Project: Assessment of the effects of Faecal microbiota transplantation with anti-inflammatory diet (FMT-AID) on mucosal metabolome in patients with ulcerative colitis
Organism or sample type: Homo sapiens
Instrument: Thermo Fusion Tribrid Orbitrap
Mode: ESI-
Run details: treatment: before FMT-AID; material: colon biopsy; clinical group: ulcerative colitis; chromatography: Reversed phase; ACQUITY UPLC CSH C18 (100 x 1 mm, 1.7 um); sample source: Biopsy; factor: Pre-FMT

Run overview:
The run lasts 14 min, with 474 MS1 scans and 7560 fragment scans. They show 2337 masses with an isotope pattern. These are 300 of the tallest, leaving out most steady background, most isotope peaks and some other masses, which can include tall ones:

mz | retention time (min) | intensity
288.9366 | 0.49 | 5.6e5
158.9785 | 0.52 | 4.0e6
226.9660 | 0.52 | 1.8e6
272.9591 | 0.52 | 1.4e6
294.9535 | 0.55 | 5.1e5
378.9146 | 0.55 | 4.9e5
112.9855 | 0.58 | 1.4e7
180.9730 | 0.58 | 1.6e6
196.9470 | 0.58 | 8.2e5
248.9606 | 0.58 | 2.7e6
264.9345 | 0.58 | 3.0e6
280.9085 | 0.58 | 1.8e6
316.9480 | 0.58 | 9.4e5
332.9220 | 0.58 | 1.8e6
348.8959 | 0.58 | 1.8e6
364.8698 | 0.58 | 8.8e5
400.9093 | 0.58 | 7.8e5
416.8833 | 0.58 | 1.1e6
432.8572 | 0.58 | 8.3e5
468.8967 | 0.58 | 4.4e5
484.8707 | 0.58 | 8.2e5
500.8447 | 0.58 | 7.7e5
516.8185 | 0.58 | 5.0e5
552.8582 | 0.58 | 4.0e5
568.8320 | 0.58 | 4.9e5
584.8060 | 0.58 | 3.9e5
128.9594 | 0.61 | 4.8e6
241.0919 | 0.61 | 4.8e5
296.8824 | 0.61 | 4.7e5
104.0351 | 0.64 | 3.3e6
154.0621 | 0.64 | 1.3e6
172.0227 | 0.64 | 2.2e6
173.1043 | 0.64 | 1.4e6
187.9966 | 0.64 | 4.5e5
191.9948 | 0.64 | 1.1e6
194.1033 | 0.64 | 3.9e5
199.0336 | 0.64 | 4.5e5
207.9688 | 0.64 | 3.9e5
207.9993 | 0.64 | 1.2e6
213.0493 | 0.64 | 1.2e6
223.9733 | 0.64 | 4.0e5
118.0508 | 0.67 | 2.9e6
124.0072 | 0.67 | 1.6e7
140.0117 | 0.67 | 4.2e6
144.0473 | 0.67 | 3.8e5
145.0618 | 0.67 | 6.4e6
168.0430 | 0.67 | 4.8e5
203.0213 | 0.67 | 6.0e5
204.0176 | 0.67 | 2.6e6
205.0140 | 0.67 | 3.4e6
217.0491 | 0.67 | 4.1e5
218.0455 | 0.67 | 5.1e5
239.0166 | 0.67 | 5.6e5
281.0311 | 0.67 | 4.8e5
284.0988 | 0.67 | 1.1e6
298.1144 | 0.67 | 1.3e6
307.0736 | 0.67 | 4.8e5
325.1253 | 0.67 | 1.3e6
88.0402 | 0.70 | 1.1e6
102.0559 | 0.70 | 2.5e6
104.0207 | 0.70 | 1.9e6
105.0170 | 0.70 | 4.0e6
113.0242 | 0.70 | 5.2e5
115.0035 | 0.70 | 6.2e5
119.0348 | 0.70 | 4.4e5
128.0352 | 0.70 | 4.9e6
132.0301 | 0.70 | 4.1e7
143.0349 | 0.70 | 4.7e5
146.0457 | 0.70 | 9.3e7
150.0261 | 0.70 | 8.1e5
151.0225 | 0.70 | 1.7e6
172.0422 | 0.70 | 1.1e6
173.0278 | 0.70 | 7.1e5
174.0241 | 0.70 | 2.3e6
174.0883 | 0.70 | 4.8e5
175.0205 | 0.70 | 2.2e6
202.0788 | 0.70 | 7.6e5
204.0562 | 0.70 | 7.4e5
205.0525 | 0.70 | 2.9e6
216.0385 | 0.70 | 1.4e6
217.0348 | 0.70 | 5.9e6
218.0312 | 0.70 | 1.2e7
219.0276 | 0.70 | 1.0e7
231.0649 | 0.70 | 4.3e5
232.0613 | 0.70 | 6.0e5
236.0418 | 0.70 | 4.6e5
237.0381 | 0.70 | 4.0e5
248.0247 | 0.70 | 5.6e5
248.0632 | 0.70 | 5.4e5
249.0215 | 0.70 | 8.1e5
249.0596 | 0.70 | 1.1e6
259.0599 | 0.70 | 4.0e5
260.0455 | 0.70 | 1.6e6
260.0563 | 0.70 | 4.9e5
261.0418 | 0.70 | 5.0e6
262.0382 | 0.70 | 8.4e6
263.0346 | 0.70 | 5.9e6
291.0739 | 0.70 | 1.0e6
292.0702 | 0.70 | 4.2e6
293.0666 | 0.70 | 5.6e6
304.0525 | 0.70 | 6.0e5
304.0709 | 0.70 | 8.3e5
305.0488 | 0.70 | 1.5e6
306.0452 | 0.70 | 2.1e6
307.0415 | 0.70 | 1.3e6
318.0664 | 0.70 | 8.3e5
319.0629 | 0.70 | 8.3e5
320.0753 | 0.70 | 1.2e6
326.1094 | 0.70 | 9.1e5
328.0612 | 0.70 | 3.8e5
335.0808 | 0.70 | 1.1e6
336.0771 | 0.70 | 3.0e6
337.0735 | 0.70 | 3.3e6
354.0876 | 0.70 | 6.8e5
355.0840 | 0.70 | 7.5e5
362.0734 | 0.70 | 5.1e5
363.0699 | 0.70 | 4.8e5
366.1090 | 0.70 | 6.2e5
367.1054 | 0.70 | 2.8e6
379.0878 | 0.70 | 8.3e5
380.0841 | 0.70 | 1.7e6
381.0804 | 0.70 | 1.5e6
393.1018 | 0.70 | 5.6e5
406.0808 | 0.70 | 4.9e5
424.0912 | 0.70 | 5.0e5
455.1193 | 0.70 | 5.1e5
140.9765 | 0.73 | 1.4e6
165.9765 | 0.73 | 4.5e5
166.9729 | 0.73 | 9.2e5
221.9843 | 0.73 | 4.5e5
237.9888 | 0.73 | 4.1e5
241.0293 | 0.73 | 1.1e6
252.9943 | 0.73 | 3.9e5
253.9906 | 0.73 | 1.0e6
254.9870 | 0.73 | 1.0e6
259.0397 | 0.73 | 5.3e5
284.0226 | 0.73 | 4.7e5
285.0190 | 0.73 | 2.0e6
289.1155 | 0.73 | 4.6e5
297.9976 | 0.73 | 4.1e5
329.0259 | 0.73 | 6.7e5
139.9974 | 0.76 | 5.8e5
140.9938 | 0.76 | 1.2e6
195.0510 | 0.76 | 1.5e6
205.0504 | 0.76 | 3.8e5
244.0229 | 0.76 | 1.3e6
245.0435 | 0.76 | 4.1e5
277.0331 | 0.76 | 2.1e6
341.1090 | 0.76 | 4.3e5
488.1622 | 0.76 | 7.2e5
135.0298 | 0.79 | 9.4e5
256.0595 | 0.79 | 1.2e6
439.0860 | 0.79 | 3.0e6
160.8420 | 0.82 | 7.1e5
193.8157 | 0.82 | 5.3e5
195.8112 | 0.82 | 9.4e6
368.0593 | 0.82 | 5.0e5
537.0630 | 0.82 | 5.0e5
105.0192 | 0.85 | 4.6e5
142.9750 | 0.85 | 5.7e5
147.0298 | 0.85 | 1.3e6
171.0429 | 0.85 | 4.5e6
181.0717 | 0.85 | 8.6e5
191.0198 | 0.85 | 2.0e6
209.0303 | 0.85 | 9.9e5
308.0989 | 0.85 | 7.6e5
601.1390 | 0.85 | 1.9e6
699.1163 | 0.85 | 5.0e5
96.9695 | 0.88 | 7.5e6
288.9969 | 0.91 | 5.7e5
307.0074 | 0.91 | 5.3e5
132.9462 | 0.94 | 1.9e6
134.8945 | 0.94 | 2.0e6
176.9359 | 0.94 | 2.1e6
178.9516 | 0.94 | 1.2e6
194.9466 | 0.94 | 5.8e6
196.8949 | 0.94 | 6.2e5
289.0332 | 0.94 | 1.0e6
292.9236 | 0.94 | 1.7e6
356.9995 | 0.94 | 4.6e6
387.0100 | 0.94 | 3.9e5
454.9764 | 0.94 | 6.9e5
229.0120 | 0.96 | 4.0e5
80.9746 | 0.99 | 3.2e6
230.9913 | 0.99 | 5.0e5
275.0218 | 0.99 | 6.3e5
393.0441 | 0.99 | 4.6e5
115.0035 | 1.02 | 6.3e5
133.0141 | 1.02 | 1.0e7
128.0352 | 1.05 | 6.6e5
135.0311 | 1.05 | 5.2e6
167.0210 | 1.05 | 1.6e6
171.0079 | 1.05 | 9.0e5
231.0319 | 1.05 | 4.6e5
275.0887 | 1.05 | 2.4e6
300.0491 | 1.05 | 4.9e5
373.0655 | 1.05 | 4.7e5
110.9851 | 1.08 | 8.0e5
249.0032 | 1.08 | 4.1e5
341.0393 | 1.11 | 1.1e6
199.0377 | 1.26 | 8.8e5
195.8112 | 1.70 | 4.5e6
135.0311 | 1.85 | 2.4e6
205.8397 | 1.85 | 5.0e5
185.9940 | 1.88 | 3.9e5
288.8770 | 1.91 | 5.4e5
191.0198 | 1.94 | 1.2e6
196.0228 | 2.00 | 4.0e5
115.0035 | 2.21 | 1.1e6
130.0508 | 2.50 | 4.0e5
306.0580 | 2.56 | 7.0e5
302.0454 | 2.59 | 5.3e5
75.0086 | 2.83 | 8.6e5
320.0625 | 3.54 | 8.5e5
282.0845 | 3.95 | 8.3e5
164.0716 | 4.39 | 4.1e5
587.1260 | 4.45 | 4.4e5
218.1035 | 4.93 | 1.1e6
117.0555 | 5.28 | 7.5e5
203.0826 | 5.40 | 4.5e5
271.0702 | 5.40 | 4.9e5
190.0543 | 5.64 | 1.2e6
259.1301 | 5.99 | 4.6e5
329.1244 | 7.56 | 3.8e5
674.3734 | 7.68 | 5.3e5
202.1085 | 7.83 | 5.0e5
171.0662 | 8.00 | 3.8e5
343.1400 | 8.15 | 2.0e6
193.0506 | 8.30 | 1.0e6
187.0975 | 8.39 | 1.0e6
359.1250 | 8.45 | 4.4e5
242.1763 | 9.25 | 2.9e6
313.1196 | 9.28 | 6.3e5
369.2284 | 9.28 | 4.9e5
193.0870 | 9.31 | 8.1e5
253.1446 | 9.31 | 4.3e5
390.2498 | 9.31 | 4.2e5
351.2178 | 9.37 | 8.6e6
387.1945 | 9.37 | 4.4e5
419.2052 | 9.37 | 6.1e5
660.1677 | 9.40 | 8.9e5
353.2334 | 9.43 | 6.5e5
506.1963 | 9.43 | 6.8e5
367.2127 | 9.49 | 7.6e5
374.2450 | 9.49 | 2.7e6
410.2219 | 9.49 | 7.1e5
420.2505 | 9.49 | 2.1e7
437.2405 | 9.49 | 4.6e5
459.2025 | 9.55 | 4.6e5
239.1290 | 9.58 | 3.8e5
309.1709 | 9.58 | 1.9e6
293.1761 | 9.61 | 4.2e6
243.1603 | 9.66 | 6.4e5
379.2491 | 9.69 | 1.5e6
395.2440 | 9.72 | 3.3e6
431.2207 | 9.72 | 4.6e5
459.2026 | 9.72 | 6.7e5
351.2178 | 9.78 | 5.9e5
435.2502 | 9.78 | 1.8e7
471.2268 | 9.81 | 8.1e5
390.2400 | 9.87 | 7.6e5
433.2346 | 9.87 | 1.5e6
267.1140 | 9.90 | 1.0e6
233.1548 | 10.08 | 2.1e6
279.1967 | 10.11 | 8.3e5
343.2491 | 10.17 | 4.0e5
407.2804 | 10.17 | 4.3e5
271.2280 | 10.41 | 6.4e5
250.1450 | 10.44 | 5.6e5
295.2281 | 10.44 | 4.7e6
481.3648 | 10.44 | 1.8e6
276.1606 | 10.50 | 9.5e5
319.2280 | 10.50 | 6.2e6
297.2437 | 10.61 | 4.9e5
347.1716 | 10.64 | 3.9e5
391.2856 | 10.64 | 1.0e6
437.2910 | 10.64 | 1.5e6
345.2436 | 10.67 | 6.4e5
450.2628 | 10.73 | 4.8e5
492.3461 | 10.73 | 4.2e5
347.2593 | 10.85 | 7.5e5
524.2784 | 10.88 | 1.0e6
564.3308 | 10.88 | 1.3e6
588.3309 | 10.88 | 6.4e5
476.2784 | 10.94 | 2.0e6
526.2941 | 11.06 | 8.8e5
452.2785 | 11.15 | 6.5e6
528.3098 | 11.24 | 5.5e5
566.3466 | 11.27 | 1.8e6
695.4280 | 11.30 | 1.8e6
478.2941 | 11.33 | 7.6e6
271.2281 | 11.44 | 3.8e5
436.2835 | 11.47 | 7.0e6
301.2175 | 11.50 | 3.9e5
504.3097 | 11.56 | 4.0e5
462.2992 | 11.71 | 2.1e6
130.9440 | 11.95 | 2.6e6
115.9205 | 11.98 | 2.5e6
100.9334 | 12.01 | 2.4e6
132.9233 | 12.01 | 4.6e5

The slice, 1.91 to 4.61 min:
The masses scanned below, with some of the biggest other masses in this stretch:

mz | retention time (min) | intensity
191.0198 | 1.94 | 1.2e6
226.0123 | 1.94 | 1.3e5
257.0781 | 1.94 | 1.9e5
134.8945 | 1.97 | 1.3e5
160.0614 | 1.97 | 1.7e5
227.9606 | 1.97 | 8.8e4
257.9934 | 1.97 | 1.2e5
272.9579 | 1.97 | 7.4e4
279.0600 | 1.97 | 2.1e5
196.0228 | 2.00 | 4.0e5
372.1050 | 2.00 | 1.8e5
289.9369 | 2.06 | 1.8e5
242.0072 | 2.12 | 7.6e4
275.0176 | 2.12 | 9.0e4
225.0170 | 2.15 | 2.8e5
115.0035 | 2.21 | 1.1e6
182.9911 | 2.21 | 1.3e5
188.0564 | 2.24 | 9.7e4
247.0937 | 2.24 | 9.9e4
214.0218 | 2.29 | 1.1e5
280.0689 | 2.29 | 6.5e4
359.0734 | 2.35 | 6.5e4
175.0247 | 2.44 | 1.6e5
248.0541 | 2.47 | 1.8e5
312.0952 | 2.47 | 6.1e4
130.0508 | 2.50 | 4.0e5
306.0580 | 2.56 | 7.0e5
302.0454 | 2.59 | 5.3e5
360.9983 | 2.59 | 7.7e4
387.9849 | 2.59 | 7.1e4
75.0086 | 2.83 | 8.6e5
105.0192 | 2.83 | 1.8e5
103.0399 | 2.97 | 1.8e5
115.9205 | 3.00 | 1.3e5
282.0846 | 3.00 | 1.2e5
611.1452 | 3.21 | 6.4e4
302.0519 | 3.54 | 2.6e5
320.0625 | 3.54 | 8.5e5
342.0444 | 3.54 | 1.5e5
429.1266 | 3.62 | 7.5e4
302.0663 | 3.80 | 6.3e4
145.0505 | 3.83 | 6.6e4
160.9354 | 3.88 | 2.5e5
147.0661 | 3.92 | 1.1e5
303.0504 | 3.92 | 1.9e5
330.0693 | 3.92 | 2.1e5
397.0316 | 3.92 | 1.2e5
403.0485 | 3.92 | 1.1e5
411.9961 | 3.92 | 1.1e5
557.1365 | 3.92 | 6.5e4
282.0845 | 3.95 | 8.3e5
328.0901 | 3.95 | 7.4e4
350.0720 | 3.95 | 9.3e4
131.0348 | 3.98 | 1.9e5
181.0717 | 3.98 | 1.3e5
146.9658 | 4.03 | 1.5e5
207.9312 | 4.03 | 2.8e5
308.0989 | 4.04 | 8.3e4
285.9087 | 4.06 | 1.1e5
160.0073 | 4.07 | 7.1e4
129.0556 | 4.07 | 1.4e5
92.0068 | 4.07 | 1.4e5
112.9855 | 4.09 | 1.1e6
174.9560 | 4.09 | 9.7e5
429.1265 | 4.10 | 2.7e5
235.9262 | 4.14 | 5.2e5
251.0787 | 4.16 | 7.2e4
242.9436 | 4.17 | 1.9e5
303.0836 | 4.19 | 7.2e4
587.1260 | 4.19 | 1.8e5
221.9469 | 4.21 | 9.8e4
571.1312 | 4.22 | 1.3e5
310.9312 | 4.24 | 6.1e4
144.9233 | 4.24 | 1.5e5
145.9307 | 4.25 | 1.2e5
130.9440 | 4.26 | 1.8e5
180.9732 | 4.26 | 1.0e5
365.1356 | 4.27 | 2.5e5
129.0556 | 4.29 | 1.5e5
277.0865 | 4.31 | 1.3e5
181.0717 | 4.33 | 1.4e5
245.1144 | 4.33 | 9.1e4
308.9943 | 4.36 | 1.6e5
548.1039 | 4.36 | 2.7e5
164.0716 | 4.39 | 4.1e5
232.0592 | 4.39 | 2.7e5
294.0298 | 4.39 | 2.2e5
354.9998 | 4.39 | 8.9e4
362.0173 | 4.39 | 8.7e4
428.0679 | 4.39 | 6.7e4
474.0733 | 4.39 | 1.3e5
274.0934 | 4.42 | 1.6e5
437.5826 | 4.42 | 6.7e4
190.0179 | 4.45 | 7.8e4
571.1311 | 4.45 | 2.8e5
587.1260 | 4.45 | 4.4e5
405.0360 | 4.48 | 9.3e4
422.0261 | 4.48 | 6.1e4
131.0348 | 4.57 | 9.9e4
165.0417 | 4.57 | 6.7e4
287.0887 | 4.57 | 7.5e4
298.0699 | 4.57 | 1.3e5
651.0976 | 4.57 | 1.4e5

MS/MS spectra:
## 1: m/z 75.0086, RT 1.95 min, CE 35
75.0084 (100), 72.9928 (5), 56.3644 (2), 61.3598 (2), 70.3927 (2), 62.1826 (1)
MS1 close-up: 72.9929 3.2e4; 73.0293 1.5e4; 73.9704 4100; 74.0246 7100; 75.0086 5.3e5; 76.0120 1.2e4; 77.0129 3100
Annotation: The ion is C2H3O3-. A better scan would help confirm this.

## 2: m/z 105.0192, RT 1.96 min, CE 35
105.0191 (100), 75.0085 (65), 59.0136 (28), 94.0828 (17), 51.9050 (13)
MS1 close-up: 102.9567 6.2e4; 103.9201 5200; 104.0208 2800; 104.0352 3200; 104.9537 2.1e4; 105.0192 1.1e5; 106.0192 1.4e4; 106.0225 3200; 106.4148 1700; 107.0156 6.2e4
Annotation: The ion is C3H5O4-.

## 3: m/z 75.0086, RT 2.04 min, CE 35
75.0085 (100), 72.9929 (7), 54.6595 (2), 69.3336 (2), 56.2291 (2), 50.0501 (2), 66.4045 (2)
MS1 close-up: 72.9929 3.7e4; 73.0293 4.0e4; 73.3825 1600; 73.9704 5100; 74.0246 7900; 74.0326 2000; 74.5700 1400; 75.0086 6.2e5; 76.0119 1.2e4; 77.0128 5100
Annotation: The ion is C2H3O3-. A better scan would help confirm this.

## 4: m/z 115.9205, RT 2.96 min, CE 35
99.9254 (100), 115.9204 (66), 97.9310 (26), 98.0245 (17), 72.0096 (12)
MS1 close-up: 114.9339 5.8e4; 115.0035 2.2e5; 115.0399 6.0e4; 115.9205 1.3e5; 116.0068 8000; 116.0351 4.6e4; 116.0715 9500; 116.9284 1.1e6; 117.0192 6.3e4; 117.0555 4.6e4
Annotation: Likely inorganic or metal-containing ion. A better scan would help confirm this.

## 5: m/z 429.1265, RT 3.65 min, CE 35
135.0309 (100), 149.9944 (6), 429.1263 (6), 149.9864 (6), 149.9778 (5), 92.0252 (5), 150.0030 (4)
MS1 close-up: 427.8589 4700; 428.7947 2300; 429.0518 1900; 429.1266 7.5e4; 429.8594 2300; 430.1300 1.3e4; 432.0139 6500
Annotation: C16H21N4O10-; most likely C16H22N4O10 as [M-H]-. No structure assigned.

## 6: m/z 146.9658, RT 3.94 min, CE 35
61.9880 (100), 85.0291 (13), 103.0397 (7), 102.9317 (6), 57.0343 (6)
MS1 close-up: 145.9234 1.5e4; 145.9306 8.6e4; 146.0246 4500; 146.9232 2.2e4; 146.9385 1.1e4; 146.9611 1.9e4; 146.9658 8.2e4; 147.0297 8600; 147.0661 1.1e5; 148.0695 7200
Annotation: No formula scored well. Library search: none. The spectrum may be mixed.

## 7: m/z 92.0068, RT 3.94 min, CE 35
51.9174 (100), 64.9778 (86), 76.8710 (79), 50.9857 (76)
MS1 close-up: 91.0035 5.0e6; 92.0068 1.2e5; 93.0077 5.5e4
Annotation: Likely inorganic or metal-containing ion.

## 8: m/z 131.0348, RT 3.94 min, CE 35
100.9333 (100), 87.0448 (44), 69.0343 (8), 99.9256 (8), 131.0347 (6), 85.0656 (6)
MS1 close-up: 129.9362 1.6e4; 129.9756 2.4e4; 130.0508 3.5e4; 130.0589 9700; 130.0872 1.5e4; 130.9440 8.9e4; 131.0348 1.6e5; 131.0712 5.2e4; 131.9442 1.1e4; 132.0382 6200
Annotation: Precursor loses CO2 to 87.0448. Tentatively Glutaric acid, O=C(O)CCCC(=O)O (C5H8O4, [M-H]-). Much of the strong signal is not assigned to this ion.

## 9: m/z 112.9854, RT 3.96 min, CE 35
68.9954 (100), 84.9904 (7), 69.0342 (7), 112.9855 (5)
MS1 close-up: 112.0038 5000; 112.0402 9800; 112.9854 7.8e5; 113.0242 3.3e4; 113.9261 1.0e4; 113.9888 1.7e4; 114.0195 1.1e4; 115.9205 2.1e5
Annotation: Precursor loses CO2 to 68.9954. Likely Trifluoroacetic acid, O=C(O)C(F)(F)F (C2HF3O2, [M-H]-).
Ranked candidates for C2HF3O2 [M-H]-: 0.81 Trifluoroacetic acid, O=C(O)C(F)(F)F; 0.19 something else

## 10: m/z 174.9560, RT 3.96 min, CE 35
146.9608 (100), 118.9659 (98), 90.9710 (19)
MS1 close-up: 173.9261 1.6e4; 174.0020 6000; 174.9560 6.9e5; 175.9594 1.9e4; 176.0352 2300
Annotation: Probably not a sample metabolite as such: calcium adduct ion, CaC3H3O6-.

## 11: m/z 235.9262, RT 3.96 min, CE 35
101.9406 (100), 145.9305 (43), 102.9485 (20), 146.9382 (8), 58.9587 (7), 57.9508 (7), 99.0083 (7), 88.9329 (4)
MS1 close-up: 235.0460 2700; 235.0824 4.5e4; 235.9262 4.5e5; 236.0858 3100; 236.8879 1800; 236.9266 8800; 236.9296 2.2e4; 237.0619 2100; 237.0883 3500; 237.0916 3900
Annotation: Likely inorganic or metal-containing ion.

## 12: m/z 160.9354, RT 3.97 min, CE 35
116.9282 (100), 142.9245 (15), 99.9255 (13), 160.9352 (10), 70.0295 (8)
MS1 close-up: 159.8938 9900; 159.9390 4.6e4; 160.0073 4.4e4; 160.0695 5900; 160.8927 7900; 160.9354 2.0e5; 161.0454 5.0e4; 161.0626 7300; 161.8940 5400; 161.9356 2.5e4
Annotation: Likely inorganic or metal-containing ion.

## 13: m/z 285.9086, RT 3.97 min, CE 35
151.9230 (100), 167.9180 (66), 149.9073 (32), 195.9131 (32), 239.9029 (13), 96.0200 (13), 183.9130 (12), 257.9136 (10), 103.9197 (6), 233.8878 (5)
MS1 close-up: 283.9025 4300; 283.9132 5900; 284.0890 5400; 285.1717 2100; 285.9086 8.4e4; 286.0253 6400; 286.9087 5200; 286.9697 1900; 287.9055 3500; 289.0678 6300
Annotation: Likely inorganic or metal-containing ion.

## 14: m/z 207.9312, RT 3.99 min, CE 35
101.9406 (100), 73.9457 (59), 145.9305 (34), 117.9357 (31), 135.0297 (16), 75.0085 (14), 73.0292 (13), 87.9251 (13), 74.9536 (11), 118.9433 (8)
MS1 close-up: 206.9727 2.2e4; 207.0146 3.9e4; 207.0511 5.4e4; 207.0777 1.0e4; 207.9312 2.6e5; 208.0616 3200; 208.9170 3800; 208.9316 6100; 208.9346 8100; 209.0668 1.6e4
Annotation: Likely inorganic or metal-containing ion.

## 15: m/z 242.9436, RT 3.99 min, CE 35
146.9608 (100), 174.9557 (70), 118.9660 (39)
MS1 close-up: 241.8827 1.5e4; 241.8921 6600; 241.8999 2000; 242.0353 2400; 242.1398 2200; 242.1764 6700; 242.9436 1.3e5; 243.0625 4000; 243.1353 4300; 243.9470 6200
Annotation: Likely inorganic or metal-containing ion. A better scan would help confirm this.

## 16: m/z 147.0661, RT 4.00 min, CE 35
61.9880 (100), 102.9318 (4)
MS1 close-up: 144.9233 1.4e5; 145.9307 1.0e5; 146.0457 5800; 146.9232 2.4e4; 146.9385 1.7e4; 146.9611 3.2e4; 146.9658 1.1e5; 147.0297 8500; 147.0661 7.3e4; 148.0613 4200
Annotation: The ion is C6H11O4-. A better scan would help confirm this. Much of the strong signal is not assigned to this ion. The spectrum may be mixed.

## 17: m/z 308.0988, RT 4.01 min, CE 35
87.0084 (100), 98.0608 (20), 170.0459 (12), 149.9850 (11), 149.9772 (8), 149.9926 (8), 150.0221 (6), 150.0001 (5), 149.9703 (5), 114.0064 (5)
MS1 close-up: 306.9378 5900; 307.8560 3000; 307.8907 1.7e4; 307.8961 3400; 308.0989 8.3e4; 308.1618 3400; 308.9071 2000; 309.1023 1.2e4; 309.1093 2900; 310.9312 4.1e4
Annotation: Tentatively N-acetylneuraminate, CC(=O)NC1C(O)CC(O)(C(=O)O)OC1C(O)C(O)CO (C11H19NO9, [M-H]-). Likely class: Organooxygen compounds.
Ranked candidates for C11H19NO9 [M-H]-: 0.66 N-acetylneuraminate, CC(=O)NC1C(O)CC(O)(C(=O)O)OC1C(O)C(O)CO; 0.06 Aceneuramic acid, CC(=O)NC(C(O)CC(=O)C(=O)O)C(O)C(O)C(O)CO; 0.28 something else

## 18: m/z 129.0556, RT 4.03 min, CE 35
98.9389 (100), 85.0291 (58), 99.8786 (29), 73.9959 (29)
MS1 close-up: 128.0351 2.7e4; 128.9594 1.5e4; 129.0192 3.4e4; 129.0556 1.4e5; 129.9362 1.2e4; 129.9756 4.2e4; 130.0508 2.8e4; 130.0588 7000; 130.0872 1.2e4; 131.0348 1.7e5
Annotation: Tentative composition C6H9O3-. A better scan would help confirm this. Much of the strong signal is not assigned to this ion.

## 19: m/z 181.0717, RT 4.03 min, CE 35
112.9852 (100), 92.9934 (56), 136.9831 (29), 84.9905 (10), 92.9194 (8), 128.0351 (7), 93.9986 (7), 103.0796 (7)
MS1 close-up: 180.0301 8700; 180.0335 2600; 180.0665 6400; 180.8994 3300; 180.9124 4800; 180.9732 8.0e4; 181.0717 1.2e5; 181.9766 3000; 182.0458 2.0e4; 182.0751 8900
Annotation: Tentative composition C6H13O6-. Much of the strong signal is not assigned to this ion.

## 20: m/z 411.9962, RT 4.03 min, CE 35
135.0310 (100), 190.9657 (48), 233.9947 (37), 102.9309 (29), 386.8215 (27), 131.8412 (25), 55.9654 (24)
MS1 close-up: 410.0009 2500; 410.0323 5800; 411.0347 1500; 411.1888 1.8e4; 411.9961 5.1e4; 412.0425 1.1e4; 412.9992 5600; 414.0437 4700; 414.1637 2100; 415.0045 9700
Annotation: Likely inorganic or metal-containing ion.

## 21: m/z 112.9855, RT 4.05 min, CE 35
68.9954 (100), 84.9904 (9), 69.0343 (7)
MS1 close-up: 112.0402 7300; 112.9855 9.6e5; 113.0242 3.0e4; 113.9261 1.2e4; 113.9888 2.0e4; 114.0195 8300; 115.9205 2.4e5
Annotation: Precursor loses CO2 to 68.9954. Likely Trifluoroacetic acid, O=C(O)C(F)(F)F (C2HF3O2, [M-H]-).
Ranked candidates for C2HF3O2 [M-H]-: 0.81 Trifluoroacetic acid, O=C(O)C(F)(F)F; 0.19 something else

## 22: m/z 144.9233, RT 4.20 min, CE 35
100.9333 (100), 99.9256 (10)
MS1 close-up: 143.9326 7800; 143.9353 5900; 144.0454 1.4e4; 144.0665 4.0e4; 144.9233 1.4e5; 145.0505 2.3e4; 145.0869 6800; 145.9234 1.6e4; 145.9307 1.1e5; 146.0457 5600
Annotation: Likely inorganic or metal-containing ion.

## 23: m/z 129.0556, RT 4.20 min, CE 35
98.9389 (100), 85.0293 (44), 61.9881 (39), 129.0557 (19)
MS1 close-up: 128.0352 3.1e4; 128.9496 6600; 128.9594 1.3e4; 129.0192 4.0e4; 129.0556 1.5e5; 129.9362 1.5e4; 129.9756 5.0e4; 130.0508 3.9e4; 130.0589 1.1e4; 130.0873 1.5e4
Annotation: Tentative composition C6H9O3-. Much of the strong signal is not assigned to this ion.

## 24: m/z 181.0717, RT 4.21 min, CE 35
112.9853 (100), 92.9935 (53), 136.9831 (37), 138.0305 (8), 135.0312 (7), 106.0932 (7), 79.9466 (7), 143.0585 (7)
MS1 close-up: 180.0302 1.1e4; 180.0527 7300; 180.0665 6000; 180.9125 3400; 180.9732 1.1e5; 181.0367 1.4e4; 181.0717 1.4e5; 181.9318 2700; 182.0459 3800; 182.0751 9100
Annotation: Tentative composition C6H13O6-. Much of the strong signal is not assigned to this ion.

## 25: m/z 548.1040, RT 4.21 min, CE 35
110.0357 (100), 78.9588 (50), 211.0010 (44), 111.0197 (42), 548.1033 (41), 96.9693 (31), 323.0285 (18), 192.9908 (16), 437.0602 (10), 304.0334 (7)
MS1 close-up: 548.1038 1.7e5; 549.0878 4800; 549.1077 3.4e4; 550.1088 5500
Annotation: Tentatively Nc1ccn(C2OC(CO)C(OP(=O)(O)OCC3OC(n4ccc(=O)[nH]c4=O)C(O)C3O)C2O)c(=O)n1 or a related isomer (C18H24N5O13P, [M-H]-). Likely class: Pyrimidine nucleotides.
Ranked candidates for C18H24N5O13P [M-H]-: 0.41 Nc1ccn(C2OC(CO)C(OP(=O)(O)OCC3OC(n4ccc(=O)[nH]c4=O)C(O)C3O)C2O)c(=O)n1; 0.28 Nc1ccn(C2OC(COP(=O)(O)OC3C(CO)OC(n4ccc(=O)[nH]c4=O)C3O)C(O)C2O)c(=O)n1; 0.31 something else

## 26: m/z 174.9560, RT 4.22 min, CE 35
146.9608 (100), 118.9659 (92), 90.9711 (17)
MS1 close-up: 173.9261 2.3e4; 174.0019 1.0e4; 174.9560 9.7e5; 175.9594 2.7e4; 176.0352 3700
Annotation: Probably not a sample metabolite as such: calcium adduct ion, CaC3H3O6-.

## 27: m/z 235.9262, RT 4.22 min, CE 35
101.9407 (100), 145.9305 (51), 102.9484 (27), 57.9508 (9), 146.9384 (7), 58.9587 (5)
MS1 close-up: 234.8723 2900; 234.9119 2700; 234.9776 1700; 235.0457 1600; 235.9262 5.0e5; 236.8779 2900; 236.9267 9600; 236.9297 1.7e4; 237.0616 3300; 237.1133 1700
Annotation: Likely inorganic or metal-containing ion.

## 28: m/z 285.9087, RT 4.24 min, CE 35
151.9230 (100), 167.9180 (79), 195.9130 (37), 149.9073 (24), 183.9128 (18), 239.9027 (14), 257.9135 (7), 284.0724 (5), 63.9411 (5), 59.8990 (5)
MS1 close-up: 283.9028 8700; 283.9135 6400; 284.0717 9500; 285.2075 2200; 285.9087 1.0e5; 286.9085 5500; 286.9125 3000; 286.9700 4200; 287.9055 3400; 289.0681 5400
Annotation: Likely inorganic or metal-containing ion.

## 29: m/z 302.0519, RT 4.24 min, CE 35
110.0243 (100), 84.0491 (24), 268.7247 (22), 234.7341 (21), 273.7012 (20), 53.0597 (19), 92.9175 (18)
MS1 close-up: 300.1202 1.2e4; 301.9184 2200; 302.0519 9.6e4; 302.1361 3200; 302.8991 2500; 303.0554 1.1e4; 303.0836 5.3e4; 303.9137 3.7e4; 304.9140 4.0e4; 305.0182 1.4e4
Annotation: Tentative composition C11H12NO9-.

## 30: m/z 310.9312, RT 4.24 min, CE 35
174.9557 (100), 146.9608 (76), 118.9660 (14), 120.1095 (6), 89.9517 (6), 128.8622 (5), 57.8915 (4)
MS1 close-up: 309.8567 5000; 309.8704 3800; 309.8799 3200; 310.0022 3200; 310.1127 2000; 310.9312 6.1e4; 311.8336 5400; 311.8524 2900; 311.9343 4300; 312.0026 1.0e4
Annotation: Likely inorganic or metal-containing ion.

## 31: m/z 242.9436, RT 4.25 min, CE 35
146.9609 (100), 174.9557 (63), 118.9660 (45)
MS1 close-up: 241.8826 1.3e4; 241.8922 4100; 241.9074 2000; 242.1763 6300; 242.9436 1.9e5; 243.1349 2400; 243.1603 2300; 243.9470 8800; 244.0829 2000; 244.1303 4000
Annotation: Likely inorganic or metal-containing ion. A better scan would help confirm this.

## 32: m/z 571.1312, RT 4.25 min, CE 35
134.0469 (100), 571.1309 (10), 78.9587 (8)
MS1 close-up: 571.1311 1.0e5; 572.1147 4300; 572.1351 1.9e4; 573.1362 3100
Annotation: Tentatively Nc1ccn(C2OC(COP(=O)(O)OC3C(CO)OC(n4cnc5c(N)ncnc54)C3O)C(O)C2O)c(=O)n1 or a related isomer (C19H25N8O11P, [M-H]-). Likely class: Pyrimidine nucleotides.
Ranked candidates for C19H25N8O11P [M-H]-: 0.28 Nc1ccn(C2OC(COP(=O)(O)OC3C(CO)OC(n4cnc5c(N)ncnc54)C3O)C(O)C2O)c(=O)n1; 0.20 CpA, Nc1ccn(C2OC(CO)C(OP(=O)(O)OCC3OC(n4cnc5c(N)ncnc54)C(O)C3O)C2O)c(=O)n1; 0.13 Nc1ccn(C2OC(CO)C(O)C2OP(=O)(O)OCC2OC(n3cnc4c(N)ncnc43)C(O)C2O)c(=O)n1; 0.07 Nc1ccn(C2OC(COP(=O)(O)OC3C(O)C(CO)OC3n3cnc4c(N)ncnc43)C(O)C2O)c(=O)n1; 0.32 something else

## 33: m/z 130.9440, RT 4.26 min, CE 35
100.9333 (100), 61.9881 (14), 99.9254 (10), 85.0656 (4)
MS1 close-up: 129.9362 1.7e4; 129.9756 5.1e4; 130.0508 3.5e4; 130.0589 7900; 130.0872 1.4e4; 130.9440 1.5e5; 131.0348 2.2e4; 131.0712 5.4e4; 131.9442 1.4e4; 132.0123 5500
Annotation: Likely inorganic or metal-containing ion.

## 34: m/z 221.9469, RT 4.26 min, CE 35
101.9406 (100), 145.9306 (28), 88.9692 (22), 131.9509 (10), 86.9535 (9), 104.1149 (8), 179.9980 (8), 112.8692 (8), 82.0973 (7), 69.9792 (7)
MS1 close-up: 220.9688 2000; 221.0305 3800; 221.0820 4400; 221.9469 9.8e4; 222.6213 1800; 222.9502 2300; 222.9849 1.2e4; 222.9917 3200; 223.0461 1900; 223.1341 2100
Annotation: Likely inorganic or metal-containing ion.

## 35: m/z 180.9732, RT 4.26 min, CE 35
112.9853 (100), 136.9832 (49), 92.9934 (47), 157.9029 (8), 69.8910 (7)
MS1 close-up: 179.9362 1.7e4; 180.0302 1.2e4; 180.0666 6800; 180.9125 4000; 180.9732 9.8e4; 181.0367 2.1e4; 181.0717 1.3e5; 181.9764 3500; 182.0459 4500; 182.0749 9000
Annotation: Precursor loses CO2 to 136.9832. Likely Trifluoroacetic acid, O=C(O)C(F)(F)F (C2HF3O2, [M-H+HCOONa]-). Another ion of the same compound would help confirm this. The spectrum may be mixed.

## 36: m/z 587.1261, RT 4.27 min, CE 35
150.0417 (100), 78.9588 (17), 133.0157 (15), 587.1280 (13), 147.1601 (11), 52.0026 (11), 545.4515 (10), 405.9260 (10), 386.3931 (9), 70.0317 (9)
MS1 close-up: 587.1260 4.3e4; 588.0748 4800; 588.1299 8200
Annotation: Tentatively Nc1ccn(C2OC(COP(=O)(O)OC3C(CO)OC(n4cnc5c(=O)[nH]c(N)nc54)C3O)C(O)C2O)c(=O)n1 or a related isomer (C19H25N8O12P, [M-H]-).
Ranked candidates for C19H25N8O12P [M-H]-: 0.35 Nc1ccn(C2OC(COP(=O)(O)OC3C(CO)OC(n4cnc5c(=O)[nH]c(N)nc54)C3O)C(O)C2O)c(=O)n1; 0.12 N=c1ccn(C2OC(CO)C(O)C2OP(=O)(O)OCC2OC(n3cnc4c(O)nc(=N)[nH]c43)C(O)C2O)c(O)n1; 0.07 Nc1ccn(C2OC(CO)C(OP(=O)(O)OCC3OC(n4cnc5c(=O)[nH]c(N)nc54)C(O)C3O)C2O)c(=O)n1; 0.05 Nc1ccn(C2OC(COP(=O)(O)OC3C(O)C(CO)OC3n3cnc4c(=O)[nH]c(N)nc43)C(O)C2O)c(=O)n1; 0.03 Nc1nc2c(ncn2C2OC(CO)C(OP(=O)(O)OC3C(CO)OC(n4ccc(=O)[nH]c4=O)C3N)C2O)c(=O)[nH]1; 0.38 something else

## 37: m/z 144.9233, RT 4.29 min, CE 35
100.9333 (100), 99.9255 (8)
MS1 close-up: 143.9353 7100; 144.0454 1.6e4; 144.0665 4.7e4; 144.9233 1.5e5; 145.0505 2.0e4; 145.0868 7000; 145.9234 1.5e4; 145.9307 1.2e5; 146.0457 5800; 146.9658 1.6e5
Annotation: Likely inorganic or metal-containing ion.

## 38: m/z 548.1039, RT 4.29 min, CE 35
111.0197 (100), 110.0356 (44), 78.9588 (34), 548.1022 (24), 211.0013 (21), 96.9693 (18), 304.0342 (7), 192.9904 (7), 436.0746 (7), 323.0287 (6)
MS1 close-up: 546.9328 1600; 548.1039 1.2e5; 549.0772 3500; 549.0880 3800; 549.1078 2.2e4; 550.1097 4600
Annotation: Tentatively Nc1ccn(C2OC(COP(=O)(O)OC3C(CO)OC(n4ccc(=O)[nH]c4=O)C3O)C(O)C2O)c(=O)n1 or a related isomer (C18H24N5O13P, [M-H]-).
Ranked candidates for C18H24N5O13P [M-H]-: 0.34 Nc1ccn(C2OC(COP(=O)(O)OC3C(CO)OC(n4ccc(=O)[nH]c4=O)C3O)C(O)C2O)c(=O)n1; 0.34 Nc1ccn(C2OC(CO)C(OP(=O)(O)OCC3OC(n4ccc(=O)[nH]c4=O)C(O)C3O)C2O)c(=O)n1; 0.03 Nc1ccn(C2OC(COP(=O)(O)OC3C(O)C(CO)OC3n3ccc(=O)[nH]c3=O)C(O)C2O)c(=O)n1; 0.29 something else

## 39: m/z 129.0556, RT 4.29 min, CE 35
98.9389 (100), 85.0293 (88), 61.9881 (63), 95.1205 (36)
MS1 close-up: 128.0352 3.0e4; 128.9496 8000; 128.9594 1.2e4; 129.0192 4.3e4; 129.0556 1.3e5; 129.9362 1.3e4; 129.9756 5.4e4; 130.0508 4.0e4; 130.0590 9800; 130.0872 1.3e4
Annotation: The ion is C6H9O3-. A better scan would help confirm this. Much of the strong signal is not assigned to this ion.

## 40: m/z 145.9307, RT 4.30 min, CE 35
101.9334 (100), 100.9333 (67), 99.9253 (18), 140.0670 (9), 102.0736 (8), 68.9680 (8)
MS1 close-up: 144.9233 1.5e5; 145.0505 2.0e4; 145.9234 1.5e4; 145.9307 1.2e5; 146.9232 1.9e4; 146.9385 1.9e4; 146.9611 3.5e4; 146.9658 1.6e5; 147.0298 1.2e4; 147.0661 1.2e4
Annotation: Likely inorganic or metal-containing ion.

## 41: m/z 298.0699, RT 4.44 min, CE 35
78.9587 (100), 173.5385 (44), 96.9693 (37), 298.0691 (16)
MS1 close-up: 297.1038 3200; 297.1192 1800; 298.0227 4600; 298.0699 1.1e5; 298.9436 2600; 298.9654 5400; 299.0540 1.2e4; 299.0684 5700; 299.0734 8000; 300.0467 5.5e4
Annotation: C9H17NO8P-; most likely C9H18NO8P as [M-H]-. No structure assigned.
Ranked candidates for C9H18NO8P [M-H]-: 0.38 O=C(O)C1CCCN1CC(O)C(O)COP(=O)(O)O; 0.22 Phosphopantothenic acid, CC(C)(COP(=O)(O)O)C(O)C(=O)NCCC(=O)O; 0.40 something else

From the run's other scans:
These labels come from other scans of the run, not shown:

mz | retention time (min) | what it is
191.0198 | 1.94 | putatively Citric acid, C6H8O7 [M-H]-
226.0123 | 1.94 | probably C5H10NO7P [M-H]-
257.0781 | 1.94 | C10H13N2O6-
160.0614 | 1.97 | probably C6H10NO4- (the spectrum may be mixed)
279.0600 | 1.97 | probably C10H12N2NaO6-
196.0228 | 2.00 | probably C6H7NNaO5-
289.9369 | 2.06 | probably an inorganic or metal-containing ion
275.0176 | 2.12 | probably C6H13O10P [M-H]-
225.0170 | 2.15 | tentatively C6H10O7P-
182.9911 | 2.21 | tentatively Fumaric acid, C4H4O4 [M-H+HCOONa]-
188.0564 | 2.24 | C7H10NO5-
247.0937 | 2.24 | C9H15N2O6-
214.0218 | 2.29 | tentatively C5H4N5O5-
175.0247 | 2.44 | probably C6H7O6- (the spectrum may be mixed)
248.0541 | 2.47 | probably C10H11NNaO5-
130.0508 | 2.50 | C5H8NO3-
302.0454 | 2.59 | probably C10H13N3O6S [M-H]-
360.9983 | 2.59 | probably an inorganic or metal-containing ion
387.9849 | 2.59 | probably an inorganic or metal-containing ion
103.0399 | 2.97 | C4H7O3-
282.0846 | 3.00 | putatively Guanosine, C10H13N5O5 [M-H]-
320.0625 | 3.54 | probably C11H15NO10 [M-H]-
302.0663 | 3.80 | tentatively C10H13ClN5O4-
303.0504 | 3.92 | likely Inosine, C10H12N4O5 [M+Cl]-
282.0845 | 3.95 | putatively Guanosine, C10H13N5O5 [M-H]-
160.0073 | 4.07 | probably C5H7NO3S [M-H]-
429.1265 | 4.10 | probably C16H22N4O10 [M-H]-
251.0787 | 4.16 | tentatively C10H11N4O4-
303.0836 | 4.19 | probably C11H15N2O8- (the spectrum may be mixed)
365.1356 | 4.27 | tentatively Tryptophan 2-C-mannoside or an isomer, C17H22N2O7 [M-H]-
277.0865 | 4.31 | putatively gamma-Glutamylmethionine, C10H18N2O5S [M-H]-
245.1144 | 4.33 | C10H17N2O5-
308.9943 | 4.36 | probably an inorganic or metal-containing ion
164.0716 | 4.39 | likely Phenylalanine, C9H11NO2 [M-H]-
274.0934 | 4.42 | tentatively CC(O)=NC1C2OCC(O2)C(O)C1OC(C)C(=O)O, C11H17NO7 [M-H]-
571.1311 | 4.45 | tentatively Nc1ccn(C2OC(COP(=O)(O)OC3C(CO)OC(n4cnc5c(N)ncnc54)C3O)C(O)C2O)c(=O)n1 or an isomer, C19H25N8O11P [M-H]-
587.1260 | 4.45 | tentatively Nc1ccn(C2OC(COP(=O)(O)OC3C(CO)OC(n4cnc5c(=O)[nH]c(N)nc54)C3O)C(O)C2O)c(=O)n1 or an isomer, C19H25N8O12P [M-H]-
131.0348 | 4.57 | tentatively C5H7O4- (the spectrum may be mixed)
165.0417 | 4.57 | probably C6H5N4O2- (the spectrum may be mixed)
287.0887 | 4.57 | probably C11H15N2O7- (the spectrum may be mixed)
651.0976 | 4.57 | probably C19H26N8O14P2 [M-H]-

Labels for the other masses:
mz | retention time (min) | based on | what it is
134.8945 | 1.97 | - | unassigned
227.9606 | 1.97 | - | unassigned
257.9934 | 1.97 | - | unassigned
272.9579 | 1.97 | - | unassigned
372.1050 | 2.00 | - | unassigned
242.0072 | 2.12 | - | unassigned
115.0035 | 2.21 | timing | probably [M-H]- of the molecule that gives 182.9911 (tentatively Fumaric acid)
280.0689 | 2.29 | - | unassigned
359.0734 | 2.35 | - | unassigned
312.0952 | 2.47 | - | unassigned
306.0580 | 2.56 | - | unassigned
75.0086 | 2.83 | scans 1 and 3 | probably C2H3O3-
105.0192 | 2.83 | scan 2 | C3H5O4-
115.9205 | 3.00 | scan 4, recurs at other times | probably an inorganic or metal-containing ion (perhaps background, or a peak's tail)
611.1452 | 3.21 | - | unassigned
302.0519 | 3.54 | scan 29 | tentatively C11H12NO9-
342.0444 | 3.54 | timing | probably [M+Na-2H]- of the molecule that gives 320.0625 (C11H15NO10)
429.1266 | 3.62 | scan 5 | probably C16H22N4O10 [M-H]-
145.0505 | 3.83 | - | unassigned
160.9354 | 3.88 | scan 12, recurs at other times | probably an inorganic or metal-containing ion (perhaps background, or a peak's tail)
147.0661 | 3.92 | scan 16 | probably C6H11O4- (the spectrum may be mixed)
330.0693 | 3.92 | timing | probably [M+NO3]- of the molecule that gives 303.0504 (likely Inosine)
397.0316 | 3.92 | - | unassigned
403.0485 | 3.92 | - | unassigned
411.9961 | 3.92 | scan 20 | probably an inorganic or metal-containing ion
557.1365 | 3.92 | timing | probably [2M+Na-2H]- of the molecule that gives 303.0504 (likely Inosine)
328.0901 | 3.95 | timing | probably [M+HCOO]- of the molecule that gives 282.0845 (putatively Guanosine)
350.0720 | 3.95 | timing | probably [M-H+HCOONa]- of the molecule that gives 282.0845 (putatively Guanosine)
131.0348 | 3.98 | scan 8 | tentatively Glutaric acid, C5H8O4 [M-H]- (the spectrum may be mixed)
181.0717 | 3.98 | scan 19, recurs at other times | tentatively C6H13O6- (the spectrum may be mixed) (perhaps background, or a peak's tail)
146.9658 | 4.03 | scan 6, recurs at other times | unassigned (perhaps background, or a peak's tail)
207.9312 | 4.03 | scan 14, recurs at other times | probably an inorganic or metal-containing ion (perhaps background, or a peak's tail)
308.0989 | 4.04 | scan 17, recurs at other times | tentatively N-acetylneuraminate, C11H19NO9 [M-H]- (perhaps background, or a peak's tail)
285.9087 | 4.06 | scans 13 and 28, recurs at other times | probably an inorganic or metal-containing ion (perhaps background, or a peak's tail)
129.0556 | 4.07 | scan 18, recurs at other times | tentatively C6H9O3- (the spectrum may be mixed) (perhaps background, or a peak's tail)
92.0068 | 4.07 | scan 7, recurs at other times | probably an inorganic or metal-containing ion (perhaps background, or a peak's tail)
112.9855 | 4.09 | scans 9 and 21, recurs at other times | likely Trifluoroacetic acid, C2HF3O2 [M-H]-, usually a lab contaminant (perhaps background, or a peak's tail)
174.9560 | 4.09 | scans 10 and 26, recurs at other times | probably a calcium adduct ion (perhaps background, or a peak's tail)
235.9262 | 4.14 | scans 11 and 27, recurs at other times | probably an inorganic or metal-containing ion (perhaps background, or a peak's tail)
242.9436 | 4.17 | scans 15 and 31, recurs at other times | probably an inorganic or metal-containing ion (perhaps background, or a peak's tail)
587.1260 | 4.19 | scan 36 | tentatively Nc1ccn(C2OC(COP(=O)(O)OC3C(CO)OC(n4cnc5c(=O)[nH]c(N)nc54)C3O)C(O)C2O)c(=O)n1 or an isomer, C19H25N8O12P [M-H]-
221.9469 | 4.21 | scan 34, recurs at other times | probably an inorganic or metal-containing ion (perhaps background, or a peak's tail)
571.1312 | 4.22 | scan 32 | tentatively Nc1ccn(C2OC(COP(=O)(O)OC3C(CO)OC(n4cnc5c(N)ncnc54)C3O)C(O)C2O)c(=O)n1 or an isomer, C19H25N8O11P [M-H]-
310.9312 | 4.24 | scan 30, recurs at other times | probably an inorganic or metal-containing ion (perhaps background, or a peak's tail)
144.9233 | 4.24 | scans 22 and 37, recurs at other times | probably an inorganic or metal-containing ion (perhaps background, or a peak's tail)
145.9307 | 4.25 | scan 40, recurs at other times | probably an inorganic or metal-containing ion (perhaps background, or a peak's tail)
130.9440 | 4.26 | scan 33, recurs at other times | probably an inorganic or metal-containing ion (perhaps background, or a peak's tail)
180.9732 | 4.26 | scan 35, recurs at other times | likely Trifluoroacetic acid, C2HF3O2 [M-H+HCOONa]- (the spectrum may be mixed), usually a lab contaminant (perhaps background, or a peak's tail)
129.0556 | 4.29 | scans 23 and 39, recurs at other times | tentatively C6H9O3- (the spectrum may be mixed) (perhaps background, or a peak's tail)
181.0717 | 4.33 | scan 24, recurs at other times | tentatively C6H13O6- (the spectrum may be mixed) (perhaps background, or a peak's tail)
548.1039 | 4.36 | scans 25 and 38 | tentatively Nc1ccn(C2OC(CO)C(OP(=O)(O)OCC3OC(n4ccc(=O)[nH]c4=O)C(O)C3O)C2O)c(=O)n1 or an isomer, C18H24N5O13P [M-H]-
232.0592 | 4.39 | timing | probably [M-H+HCOONa]- of the molecule that gives 164.0716 (likely Phenylalanine)
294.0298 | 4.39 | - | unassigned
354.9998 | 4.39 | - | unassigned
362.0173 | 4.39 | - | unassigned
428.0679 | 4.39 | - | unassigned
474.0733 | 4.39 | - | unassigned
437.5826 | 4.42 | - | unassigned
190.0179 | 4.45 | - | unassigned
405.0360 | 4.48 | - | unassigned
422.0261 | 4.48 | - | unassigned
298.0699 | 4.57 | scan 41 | probably C9H18NO8P [M-H]-

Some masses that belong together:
- At 2.21 min, 2 masses probably come from one molecule, tentatively Fumaric acid (C4H4O4): 182.9911 [M-H+HCOONa]- and 115.0035 [M-H]-.
- At 3.54 min, 2 masses probably come from one molecule, C11H15NO10: 320.0625 [M-H]- and 342.0444 [M+Na-2H]-.
- At 3.92 min, 3 masses probably come from one molecule, likely Inosine (C10H12N4O5): 303.0504 [M+Cl]-, 330.0693 [M+NO3]- and 557.1365 [2M+Na-2H]-.
- At 3.95 min, 3 masses probably come from one molecule, putatively Guanosine (C10H13N5O5): 282.0845 [M-H]-, 328.0901 [M+HCOO]- and 350.0720 [M-H+HCOONa]-.
- At 4.39 min, 2 masses probably come from one molecule, likely Phenylalanine (C9H11NO2): 164.0716 [M-H]- and 232.0592 [M-H+HCOONa]-.